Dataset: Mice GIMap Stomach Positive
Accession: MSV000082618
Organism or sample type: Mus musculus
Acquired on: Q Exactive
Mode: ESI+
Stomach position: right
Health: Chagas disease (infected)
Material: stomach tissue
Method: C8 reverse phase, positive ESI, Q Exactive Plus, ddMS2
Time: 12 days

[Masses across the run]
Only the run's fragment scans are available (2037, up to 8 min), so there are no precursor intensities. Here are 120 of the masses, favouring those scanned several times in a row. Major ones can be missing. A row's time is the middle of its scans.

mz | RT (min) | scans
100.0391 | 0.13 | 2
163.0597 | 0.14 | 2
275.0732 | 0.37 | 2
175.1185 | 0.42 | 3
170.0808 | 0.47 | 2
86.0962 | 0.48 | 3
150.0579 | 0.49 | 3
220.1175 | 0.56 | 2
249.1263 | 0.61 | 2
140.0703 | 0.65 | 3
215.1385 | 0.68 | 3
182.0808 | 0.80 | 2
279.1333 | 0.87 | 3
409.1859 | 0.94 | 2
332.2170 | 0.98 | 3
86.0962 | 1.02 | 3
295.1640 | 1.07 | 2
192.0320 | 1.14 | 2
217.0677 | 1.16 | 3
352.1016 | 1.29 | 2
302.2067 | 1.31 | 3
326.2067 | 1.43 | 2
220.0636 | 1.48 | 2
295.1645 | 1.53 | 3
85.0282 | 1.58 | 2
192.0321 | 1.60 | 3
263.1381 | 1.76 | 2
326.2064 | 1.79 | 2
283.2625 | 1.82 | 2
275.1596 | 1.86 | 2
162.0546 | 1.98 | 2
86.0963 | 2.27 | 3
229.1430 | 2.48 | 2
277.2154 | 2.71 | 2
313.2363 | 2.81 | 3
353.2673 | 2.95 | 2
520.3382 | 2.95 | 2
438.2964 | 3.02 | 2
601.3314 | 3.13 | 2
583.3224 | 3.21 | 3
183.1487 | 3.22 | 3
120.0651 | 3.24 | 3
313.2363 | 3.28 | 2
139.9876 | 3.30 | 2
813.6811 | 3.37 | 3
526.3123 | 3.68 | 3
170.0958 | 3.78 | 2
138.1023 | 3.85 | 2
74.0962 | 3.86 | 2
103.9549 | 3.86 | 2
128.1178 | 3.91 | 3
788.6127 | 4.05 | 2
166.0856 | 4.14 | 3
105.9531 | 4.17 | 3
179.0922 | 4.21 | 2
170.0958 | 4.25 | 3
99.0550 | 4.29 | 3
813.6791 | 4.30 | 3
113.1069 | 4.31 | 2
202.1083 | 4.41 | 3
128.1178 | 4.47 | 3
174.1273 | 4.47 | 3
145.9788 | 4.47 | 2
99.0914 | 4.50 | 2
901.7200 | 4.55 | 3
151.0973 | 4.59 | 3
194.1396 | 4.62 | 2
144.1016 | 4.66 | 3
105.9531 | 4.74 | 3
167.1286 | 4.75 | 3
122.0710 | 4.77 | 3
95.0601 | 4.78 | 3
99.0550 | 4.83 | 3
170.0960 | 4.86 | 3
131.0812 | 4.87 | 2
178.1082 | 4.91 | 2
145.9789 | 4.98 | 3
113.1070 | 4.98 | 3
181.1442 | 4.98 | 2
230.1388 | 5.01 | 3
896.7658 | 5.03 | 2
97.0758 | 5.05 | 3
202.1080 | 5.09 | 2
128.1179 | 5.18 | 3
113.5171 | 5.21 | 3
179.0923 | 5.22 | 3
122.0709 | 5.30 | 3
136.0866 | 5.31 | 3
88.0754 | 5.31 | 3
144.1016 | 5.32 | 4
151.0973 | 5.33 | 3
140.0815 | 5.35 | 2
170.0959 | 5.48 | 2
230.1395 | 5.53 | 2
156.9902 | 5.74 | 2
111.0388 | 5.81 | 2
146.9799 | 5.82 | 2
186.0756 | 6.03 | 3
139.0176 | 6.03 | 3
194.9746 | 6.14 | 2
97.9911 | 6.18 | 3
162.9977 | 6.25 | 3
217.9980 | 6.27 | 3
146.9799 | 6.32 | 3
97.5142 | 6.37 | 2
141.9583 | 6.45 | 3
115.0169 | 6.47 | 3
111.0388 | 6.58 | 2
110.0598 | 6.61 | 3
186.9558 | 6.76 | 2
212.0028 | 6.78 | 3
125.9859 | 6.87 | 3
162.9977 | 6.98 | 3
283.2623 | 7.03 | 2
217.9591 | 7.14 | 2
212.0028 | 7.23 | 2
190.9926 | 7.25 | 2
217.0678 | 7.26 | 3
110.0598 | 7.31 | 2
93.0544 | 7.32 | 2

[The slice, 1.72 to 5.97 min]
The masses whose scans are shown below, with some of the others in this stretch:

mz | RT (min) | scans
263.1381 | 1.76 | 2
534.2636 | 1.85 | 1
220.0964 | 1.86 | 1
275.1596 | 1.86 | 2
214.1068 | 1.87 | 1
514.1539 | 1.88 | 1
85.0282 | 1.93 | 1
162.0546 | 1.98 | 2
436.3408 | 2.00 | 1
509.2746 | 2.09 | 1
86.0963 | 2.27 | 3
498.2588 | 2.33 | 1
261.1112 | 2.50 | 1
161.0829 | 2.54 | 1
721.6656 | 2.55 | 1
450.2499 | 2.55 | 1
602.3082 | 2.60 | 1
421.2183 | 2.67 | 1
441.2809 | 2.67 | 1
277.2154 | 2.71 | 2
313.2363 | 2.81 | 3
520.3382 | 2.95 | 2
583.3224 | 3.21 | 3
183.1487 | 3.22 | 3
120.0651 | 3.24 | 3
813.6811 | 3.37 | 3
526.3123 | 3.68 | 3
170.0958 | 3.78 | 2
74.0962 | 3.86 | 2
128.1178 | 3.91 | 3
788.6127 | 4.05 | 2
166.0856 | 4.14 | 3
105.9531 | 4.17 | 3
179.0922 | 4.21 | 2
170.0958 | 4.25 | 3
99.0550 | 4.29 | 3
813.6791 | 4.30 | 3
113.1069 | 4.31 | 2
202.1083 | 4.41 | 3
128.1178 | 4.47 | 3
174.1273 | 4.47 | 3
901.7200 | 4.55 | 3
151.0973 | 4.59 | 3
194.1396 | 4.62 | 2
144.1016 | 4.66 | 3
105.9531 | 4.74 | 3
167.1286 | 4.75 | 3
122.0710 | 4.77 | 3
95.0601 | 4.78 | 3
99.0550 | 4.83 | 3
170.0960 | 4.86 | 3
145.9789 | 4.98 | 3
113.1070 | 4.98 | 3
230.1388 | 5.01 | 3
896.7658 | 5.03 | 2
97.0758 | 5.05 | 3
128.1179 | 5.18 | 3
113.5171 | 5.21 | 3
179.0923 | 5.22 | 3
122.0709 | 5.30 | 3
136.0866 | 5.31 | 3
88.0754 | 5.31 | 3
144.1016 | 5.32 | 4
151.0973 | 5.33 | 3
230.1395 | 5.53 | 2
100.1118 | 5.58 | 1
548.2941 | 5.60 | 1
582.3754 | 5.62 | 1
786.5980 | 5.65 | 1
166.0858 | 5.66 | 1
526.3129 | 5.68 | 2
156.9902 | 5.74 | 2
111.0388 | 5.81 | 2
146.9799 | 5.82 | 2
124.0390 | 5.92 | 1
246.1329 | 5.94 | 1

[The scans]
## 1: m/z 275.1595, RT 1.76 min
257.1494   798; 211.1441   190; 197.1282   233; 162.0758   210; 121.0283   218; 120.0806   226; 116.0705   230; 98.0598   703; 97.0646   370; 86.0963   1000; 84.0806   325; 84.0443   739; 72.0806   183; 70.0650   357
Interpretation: C12H23N2O5+; most likely C12H22N2O5 as [M+H]+. No structure assigned.
Peaks: m/z 70.0650 C4H8N+; m/z 72.0806 C4H10N+; m/z 84.0443 C4H6NO+ (loss of C8H17NO4); m/z 84.0806 C5H10N+ (loss of C7H13NO5); m/z 86.0963 C5H12N+ (loss of C7H11NO5); m/z 97.0646 C6H9O+ (loss of C6H14N2O4); m/z 98.0598 C5H8NO+ (loss of C7H15NO4); m/z 116.0705 C5H10NO2+ (loss of C7H13NO3); m/z 120.0806 C8H10N+; m/z 121.0283 C7H5O2+; m/z 162.0758 C6H12NO4+ (loss of C6H11NO); m/z 197.1282 C10H17N2O2+ (loss of C2H6O3); m/z 211.1441 C11H19N2O2+ (loss of CH2O2 + H2O); m/z 257.1494 C12H21N2O4+ (loss of H2O)

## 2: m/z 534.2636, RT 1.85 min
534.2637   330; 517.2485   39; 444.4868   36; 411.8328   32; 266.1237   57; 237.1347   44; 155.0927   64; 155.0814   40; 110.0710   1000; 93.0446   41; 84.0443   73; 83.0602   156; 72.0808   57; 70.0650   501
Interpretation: Candidate ion formulas, none certain: C23H40N3O11+, score 0.36. Low-mass fragments fit 155.0927 C6H11N4O+, 110.0710 C5H8N3+, 84.0443 C4H6NO+, 83.0602 C4H7N2+, 72.0808 C4H10N+, 70.0650 C4H8N+.

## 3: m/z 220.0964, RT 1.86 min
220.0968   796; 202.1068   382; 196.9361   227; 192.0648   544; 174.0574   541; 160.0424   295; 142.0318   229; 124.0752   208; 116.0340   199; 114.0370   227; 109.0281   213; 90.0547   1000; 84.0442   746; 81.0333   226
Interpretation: Composition C12H14NO3+; not identified further.
Peaks: m/z 81.0333 C5H5O+ (loss of C7H9NO2); m/z 84.0442 C4H6NO+ (loss of C8H8O2); m/z 90.0547 C3H8NO2+ (loss of C9H6O); m/z 109.0281 C6H5O2+ (loss of C6H9NO); m/z 116.0340 C4H6NO3+ (loss of C8H8); m/z 124.0752 C7H10NO+ (loss of C5H4O2); m/z 192.0648 C10H10NO3+ (loss of C2H4); m/z 220.0968 C12H14NO3+ precursor

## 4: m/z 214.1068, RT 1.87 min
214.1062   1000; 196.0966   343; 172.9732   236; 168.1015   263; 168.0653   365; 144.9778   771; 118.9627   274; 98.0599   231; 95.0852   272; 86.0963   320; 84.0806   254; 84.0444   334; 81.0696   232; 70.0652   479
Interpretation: Composition C10H16NO4+; not identified further.
Peaks: m/z 70.0652 C4H8N+ (loss of C6H8O4); m/z 81.0696 C6H9+ (loss of C4H7NO4); m/z 84.0444 C4H6NO+ (loss of C6H10O3); m/z 84.0806 C5H10N+ (loss of C5H6O4); m/z 86.0963 C5H12N+ (loss of C5H4O4); m/z 95.0852 C7H11+ (loss of C3H5NO4); m/z 98.0599 C5H8NO+ (loss of C5H8O3); m/z 168.0653 C8H10NO3+ (loss of C2H6O); m/z 168.1015 C9H14NO2+ (loss of CH2O2); m/z 196.0966 C10H14NO3+ (loss of H2O); m/z 214.1062 C10H16NO4+ precursor

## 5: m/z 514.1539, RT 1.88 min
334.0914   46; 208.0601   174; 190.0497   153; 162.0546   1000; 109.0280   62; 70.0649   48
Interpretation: Composition C22H28NO13+; not identified further.
Peaks: m/z 70.0649 C4H8N+; m/z 109.0280 C6H5O2+; m/z 162.0546 C9H8NO2+; m/z 190.0497 C10H8NO3+; m/z 208.0601 C10H10NO4+; m/z 334.0914 C16H16NO7+ (loss of C6H12O6)

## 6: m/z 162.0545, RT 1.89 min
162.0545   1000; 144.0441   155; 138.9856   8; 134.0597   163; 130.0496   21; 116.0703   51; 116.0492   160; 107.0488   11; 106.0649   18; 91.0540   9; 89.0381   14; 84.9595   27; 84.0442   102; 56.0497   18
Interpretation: Composition C9H8NO2+; not identified further.
Peaks: m/z 89.0381 C7H5+ (loss of C2H3NO2); m/z 91.0540 C7H7+ (loss of C2HNO2); m/z 106.0649 C7H8N+ (loss of C2O2); m/z 107.0488 C7H7O+ (loss of C2HNO); m/z 116.0492 C8H6N+ (loss of CH2O2); m/z 134.0597 C8H8NO+ (loss of CO); m/z 144.0441 C9H6NO+ (loss of H2O); m/z 162.0545 C9H8NO2+ precursor

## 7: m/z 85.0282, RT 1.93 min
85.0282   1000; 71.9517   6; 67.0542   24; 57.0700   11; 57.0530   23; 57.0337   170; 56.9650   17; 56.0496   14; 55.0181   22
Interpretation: C4H5O2+; most likely C4H4O2 as [M+H]+. No structure assigned. This scan alone may not settle the call.
Peaks: m/z 55.0181 C3H3O+ (loss of CH2O); m/z 57.0337 C3H5O+ (loss of CO); m/z 85.0282 C4H5O2+ precursor

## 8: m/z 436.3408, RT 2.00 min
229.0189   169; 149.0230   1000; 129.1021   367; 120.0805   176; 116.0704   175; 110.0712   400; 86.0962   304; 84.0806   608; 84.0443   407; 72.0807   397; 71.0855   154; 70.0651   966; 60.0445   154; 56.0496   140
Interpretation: Composition C26H46NO4+; not identified further. This scan alone may not settle the call.
Peaks: m/z 71.0855 C5H11+; m/z 149.0230 C8H5O3+

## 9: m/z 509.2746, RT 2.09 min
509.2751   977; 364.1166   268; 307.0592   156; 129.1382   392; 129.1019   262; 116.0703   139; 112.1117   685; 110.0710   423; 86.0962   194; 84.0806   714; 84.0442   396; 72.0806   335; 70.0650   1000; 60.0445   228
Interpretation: Ion formula probably C28H37N4O5+.
Peaks: m/z 60.0445 C2H6NO+; m/z 70.0650 C4H8N+; m/z 72.0806 C4H10N+; m/z 84.0442 C4H6NO+; m/z 84.0806 C5H10N+; m/z 86.0962 C5H12N+; m/z 110.0710 C5H8N3+; m/z 112.1117 C7H14N+; m/z 116.0703 C5H10NO2+; m/z 129.1019 C6H13N2O+; m/z 129.1382 C7H17N2+; m/z 307.0592 C18H11O5+; m/z 364.1166 C21H18NO5+ (loss of C7H19N3); m/z 509.2751 C28H37N4O5+ precursor

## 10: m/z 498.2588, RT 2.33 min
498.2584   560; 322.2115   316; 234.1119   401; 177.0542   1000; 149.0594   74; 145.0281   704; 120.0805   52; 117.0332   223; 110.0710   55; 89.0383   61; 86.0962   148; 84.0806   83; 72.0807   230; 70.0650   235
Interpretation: Tentatively COc1cc(C=CC(=O)NCCCCN(CCCN)C(=O)C=Cc2ccc(O)c(OC)c2)ccc1O or a related isomer (C27H35N3O6, [M+H]+).
Peaks: m/z 70.0650 C4H8N+; m/z 72.0807 C4H10N+; m/z 84.0806 C5H10N+; m/z 86.0962 C5H12N+; m/z 89.0383 C7H5+; m/z 110.0710 C5H8N3+; m/z 117.0332 C8H5O+; m/z 120.0805 C8H10N+; m/z 145.0281 C9H5O2+; m/z 149.0594 C9H9O2+; m/z 177.0542 C10H9O3+; m/z 234.1119 C13H16NO3+; m/z 322.2115 C17H28N3O3+ (loss of C10H8O3); m/z 498.2584 C27H36N3O6+ precursor

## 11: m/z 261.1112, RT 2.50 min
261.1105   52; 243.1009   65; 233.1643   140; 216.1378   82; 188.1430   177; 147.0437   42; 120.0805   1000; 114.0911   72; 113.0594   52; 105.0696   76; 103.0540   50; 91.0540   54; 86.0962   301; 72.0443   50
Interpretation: Low-mass fragments fit 120.0805 C8H10N+, 114.0911 C6H12NO+, 113.0594 C6H9O2+, 105.0696 C8H9+, 91.0540 C7H7+, 86.0962 C5H12N+.

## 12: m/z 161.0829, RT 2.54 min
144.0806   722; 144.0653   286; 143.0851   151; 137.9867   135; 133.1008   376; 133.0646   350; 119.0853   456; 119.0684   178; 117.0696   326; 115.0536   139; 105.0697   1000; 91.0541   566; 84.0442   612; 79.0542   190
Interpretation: Low-mass fragments fit 144.0806 C10H10N+, 119.0853 C9H11+, 117.0696 C9H9+, 115.0536 C9H7+, 105.0697 C8H9+, 91.0541 C7H7+, 84.0442 C4H6NO+.

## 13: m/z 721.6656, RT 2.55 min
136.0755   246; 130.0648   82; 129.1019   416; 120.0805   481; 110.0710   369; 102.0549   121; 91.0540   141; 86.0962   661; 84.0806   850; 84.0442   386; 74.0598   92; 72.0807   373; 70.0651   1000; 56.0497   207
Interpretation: Low-mass fragments fit 136.0755 C8H10NO+, 130.0648 C9H8N+, 129.1019 C6H13N2O+, 120.0805 C8H10N+, 110.0710 C5H8N3+, 102.0549 C4H8NO2+, 91.0540 C7H7+, 86.0962 C5H12N+, 84.0806 C5H10N+, 84.0442 C4H6NO+, 74.0598 C3H8NO+, 72.0807 C4H10N+, 70.0651 C4H8N+, 56.0497 C3H6N+.

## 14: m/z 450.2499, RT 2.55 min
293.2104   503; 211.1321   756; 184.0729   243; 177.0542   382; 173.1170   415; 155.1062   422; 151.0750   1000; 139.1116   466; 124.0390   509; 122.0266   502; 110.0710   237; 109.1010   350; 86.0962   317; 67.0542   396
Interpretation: C21H40NO7S+; most likely C21H39NO7S as [M+H]+. No structure assigned. This scan alone may not settle the call.
Peaks: m/z 67.0542 C5H7+; m/z 86.0962 C5H12N+; m/z 109.1010 C8H13+; m/z 122.0266 C3H8NO2S+; m/z 124.0390 C6H6NO2+; m/z 139.1116 C9H15O+; m/z 151.0750 C9H11O2+; m/z 155.1062 C9H15O2+; m/z 173.1170 C9H17O3+; m/z 177.0542 C10H9O3+; m/z 211.1321 C12H19O3+; m/z 293.2104 C18H29O3+

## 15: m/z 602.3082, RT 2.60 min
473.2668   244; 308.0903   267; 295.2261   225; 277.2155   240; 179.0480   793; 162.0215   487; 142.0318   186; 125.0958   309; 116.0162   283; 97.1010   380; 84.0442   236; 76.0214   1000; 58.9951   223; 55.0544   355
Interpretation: C28H48N3O9S+; most likely C28H47N3O9S as [M+H]+. No structure assigned. Class: Carboxylic acids and derivatives.
Peaks: m/z 55.0544 C4H7+; m/z 58.9951 C2H3S+; m/z 76.0214 C2H6NS+; m/z 84.0442 C4H6NO+; m/z 97.1010 C7H13+; m/z 116.0162 C4H6NOS+; m/z 125.0958 C8H13O+; m/z 142.0318 C6H8NOS+; m/z 162.0215 C5H8NO3S+; m/z 277.2155 C18H29O2+; m/z 295.2261 C18H31O3+; m/z 473.2668 C23H41N2O6S+ (loss of C5H7NO3)

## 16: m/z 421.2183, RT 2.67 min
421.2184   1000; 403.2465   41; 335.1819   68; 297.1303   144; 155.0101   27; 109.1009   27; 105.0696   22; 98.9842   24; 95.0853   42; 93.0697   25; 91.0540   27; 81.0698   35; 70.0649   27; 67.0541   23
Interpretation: Low-mass fragments fit 109.1009 C8H13+, 105.0696 C8H9+, 95.0853 C7H11+, 93.0697 C7H9+, 91.0540 C7H7+, 81.0698 C6H9+, 70.0649 C4H8N+, 67.0541 C5H7+.

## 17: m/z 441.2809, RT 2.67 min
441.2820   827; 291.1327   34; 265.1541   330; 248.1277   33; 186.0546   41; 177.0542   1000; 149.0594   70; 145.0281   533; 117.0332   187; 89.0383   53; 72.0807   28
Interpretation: C22H42NaO7+; most likely C22H42O7 as [M+Na]+. No structure assigned. This ion alone may not settle the call.
Peaks: m/z 89.0383 C7H5+; m/z 117.0332 C8H5O+; m/z 145.0281 C9H5O2+; m/z 149.0594 C9H9O2+; m/z 177.0542 C10H9O3+; m/z 441.2820 C22H42NaO7+ precursor

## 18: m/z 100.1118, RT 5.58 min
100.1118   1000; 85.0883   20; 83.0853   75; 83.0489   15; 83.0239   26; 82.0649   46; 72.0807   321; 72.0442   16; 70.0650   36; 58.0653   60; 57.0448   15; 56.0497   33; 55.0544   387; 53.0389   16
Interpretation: Composition C6H14N+; not identified further.
Peaks: m/z 53.0389 C4H5+; m/z 55.0544 C4H7+ (loss of C2H7N); m/z 56.0497 C3H6N+ (loss of C3H8); m/z 58.0653 C3H8N+ (loss of C3H6); m/z 70.0650 C4H8N+ (loss of C2H6); m/z 72.0807 C4H10N+ (loss of C2H4); m/z 83.0853 C6H11+ (loss of NH3); m/z 100.1118 C6H14N+ precursor

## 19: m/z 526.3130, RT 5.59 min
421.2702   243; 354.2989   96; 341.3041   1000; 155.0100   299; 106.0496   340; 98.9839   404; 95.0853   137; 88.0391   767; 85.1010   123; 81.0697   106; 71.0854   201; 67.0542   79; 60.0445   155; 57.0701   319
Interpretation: Lipid LPS 18:0 (C24H48NO9P, [M+H]+); chains and positions are not fixed.
Peaks: m/z 57.0701 C4H9+; m/z 60.0445 C2H6NO+; m/z 67.0542 C5H7+; m/z 71.0854 C5H11+; m/z 81.0697 C6H9+; m/z 85.1010 C6H13+; m/z 88.0391 C3H6NO2+; m/z 95.0853 C7H11+; m/z 98.9839 H4O4P+; m/z 106.0496 C3H8NO3+; m/z 155.0100 C3H8O5P+; m/z 341.3041 C21H41O3+ (loss of C3H8NO6P); m/z 354.2989 C21H40NO3+ (loss of C3H9O6P); m/z 421.2702 C21H42O6P+ (loss of C3H7NO3)

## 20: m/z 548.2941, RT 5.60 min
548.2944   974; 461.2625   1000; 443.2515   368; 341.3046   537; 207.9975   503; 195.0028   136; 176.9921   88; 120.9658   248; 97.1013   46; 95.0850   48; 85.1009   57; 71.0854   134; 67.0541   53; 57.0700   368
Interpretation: Comes out with scan 19, and together they fit one molecule, C24H48NO9P, as [M+H]+ there and [M+Na]+ here. Lipid LPS 18:0 (C24H48NO9P, [M+Na]+); chains and positions are not fixed.
Peaks: m/z 57.0700 C4H9+; m/z 67.0541 C5H7+; m/z 71.0854 C5H11+; m/z 85.1009 C6H13+; m/z 95.0850 C7H11+; m/z 97.1013 C7H13+; m/z 176.9921 C3H7NaO5P+; m/z 195.0028 C3H9NaO6P+; m/z 207.9975 C3H8NNaO6P+; m/z 341.3046 C21H41O3+; m/z 443.2515 C21H41NaO6P+ (loss of C3H7NO3); m/z 461.2625 C21H43NaO7P+ (loss of C3H5NO2); m/z 548.2944 C24H48NNaO9P+ precursor

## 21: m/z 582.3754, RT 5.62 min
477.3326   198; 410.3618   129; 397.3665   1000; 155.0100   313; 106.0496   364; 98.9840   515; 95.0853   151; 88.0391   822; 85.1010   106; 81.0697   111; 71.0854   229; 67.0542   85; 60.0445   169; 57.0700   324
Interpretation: Lipid LPS 22:0 (C28H56NO9P, [M+H]+); chains and positions are not fixed.
Peaks: m/z 57.0700 C4H9+; m/z 60.0445 C2H6NO+; m/z 67.0542 C5H7+; m/z 71.0854 C5H11+; m/z 81.0697 C6H9+; m/z 85.1010 C6H13+; m/z 88.0391 C3H6NO2+; m/z 95.0853 C7H11+; m/z 98.9840 H4O4P+; m/z 106.0496 C3H8NO3+; m/z 155.0100 C3H8O5P+; m/z 397.3665 C25H49O3+ (loss of C3H8NO6P); m/z 410.3618 C25H48NO3+ (loss of C3H9O6P); m/z 477.3326 C25H50O6P+ (loss of C3H7NO3)

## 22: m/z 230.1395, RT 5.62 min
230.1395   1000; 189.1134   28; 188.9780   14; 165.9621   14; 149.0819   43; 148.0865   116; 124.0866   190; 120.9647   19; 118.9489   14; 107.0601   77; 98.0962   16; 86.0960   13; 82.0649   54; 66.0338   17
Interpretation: Composition C12H16N5+; not identified further. Class: Diazines.
Peaks: m/z 66.0338 C4H4N+ (loss of C8H12N4); m/z 82.0649 C5H8N+ (loss of C7H8N4); m/z 86.0960 C5H12N+ (loss of C7H4N4); m/z 98.0962 C6H12N+ (loss of C6H4N4); m/z 107.0601 C6H7N2+ (loss of C6H9N3); m/z 124.0866 C6H10N3+ (loss of C6H6N2); m/z 148.0865 C8H10N3+ (loss of C4H6N2); m/z 149.0819 C7H9N4+ (loss of C5H7N); m/z 189.1134 C10H13N4+ (loss of C2H3N); m/z 230.1395 C12H16N5+ precursor

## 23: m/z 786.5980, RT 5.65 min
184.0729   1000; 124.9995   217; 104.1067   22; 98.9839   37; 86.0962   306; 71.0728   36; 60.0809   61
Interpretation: Lipid: PC 36:2 (C44H84NO8P, [M+H]+). Sum composition; the individual chains are not resolved.
Peaks: m/z 60.0809 C3H10N+; m/z 86.0962 C5H12N+; m/z 124.9995 C2H6O4P+; m/z 184.0729 C5H15NO4P+

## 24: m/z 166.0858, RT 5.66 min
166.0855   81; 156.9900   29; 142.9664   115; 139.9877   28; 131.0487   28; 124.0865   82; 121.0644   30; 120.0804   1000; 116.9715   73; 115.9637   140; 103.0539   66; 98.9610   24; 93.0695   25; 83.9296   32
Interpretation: C9H12NO2+; most likely C9H11NO2 as [M+H]+. No structure assigned.
Peaks: m/z 103.0539 C8H7+ (loss of CH5NO2); m/z 120.0804 C8H10N+ (loss of CH2O2); m/z 166.0855 C9H12NO2+ precursor
Ranked candidates for C9H11NO2 [M+H]+: Phenylalanine, NC(Cc1ccccc1)C(=O)O, p=0.45; not listed, p=0.55

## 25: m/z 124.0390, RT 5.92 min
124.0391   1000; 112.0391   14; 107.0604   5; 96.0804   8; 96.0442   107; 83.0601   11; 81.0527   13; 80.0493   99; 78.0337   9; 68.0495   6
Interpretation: Composition C6H6NO2+; not identified further.
Peaks: m/z 68.0495 C4H6N+ (loss of C2O2); m/z 78.0337 C5H4N+ (loss of CH2O2); m/z 80.0493 C5H6N+ (loss of CO2); m/z 96.0442 C5H6NO+ (loss of CO); m/z 124.0391 C6H6NO2+ precursor

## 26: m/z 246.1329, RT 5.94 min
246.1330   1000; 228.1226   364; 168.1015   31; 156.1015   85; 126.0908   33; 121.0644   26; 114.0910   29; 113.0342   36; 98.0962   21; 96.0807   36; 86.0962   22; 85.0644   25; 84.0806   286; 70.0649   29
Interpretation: Composition C11H20NO5+; not identified further.
Peaks: m/z 70.0649 C4H8N+ (loss of C7H12O5); m/z 84.0806 C5H10N+ (loss of C6H10O5); m/z 85.0644 C5H9O+ (loss of C6H11NO4); m/z 86.0962 C5H12N+ (loss of C6H8O5); m/z 96.0807 C6H10N+ (loss of C5H10O5); m/z 98.0962 C6H12N+ (loss of C5H8O5); m/z 114.0910 C6H12NO+ (loss of C5H8O4); m/z 121.0644 C8H9O+; m/z 126.0908 C7H12NO+ (loss of C4H8O4); m/z 156.1015 C8H14NO2+ (loss of C3H6O3); m/z 168.1015 C9H14NO2+ (loss of C2H6O3); m/z 228.1226 C11H18NO4+ (loss of H2O); m/z 246.1330 C11H20NO5+ precursor

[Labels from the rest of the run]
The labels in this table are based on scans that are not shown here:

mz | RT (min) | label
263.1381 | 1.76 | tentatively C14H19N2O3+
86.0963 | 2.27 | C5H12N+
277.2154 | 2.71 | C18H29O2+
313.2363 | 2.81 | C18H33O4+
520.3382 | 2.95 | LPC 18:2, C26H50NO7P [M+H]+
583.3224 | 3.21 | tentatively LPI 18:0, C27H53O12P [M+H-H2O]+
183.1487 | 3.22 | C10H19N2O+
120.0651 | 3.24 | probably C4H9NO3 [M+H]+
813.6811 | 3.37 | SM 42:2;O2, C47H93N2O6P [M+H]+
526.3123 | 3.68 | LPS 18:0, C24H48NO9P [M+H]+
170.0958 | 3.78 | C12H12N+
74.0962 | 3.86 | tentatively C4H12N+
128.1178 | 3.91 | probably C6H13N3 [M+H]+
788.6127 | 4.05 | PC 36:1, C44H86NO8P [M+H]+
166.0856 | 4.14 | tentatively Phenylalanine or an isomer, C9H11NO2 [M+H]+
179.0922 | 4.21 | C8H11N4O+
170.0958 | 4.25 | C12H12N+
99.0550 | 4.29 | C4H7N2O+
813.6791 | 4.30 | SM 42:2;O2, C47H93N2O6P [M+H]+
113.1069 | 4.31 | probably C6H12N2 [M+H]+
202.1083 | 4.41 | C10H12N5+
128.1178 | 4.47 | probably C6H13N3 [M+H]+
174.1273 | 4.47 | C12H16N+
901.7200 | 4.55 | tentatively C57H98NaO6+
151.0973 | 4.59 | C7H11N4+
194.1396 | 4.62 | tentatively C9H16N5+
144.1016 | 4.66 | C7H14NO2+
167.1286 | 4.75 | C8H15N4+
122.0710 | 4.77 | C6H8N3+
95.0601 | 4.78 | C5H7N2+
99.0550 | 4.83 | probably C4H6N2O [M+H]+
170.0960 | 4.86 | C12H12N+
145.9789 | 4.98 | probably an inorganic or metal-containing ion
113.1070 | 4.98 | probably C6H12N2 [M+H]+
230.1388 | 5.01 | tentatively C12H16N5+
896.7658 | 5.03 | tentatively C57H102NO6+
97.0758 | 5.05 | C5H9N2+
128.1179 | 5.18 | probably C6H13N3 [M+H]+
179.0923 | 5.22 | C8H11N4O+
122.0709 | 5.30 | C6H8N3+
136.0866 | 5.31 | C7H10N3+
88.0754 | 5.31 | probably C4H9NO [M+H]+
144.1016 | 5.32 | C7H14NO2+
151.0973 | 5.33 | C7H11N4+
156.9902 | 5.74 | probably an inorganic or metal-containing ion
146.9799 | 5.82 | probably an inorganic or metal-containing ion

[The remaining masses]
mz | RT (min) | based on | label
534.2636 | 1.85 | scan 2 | not assigned
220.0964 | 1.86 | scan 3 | C12H14NO3+
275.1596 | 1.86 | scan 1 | probably C12H22N2O5 [M+H]+
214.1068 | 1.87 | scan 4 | C10H16NO4+
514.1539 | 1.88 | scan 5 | C22H28NO13+
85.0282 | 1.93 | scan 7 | probably C4H4O2 [M+H]+
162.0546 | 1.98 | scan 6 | C9H8NO2+
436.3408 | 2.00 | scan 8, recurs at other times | probably C26H46NO4+ (perhaps background, or a peak's tail)
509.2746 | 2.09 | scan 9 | tentatively C28H37N4O5+
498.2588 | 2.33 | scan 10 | tentatively COc1cc(C=CC(=O)NCCCCN(CCCN)C(=O)C=Cc2ccc(O)c(OC)c2)ccc1O or an isomer, C27H35N3O6 [M+H]+
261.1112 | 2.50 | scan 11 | not assigned
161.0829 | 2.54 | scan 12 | not assigned
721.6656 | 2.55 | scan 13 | not assigned
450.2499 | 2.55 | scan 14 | probably C21H39NO7S [M+H]+
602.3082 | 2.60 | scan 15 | probably C28H47N3O9S [M+H]+
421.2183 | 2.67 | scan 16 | not assigned
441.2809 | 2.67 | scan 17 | probably C22H42O7 [M+Na]+
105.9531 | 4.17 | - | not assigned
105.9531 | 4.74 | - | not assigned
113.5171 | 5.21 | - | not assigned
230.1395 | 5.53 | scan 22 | C12H16N5+
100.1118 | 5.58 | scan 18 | C6H14N+
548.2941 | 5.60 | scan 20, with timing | probably [M+Na]+ of the molecule that gives 526.3129 (LPS 18:0)
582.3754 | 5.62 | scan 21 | LPS 22:0, C28H56NO9P [M+H]+
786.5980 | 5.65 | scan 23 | PC 36:2, C44H84NO8P [M+H]+
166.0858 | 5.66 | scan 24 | probably C9H11NO2 [M+H]+
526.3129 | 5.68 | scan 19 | LPS 18:0, C24H48NO9P [M+H]+
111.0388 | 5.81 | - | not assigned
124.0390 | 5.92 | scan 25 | C6H6NO2+
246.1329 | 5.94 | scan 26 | C11H20NO5+

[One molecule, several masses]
- At 5.68 min, 2 masses probably come from one molecule, LPS 18:0 (C24H48NO9P): 526.3129 [M+H]+ and 548.2941 [M+Na]+.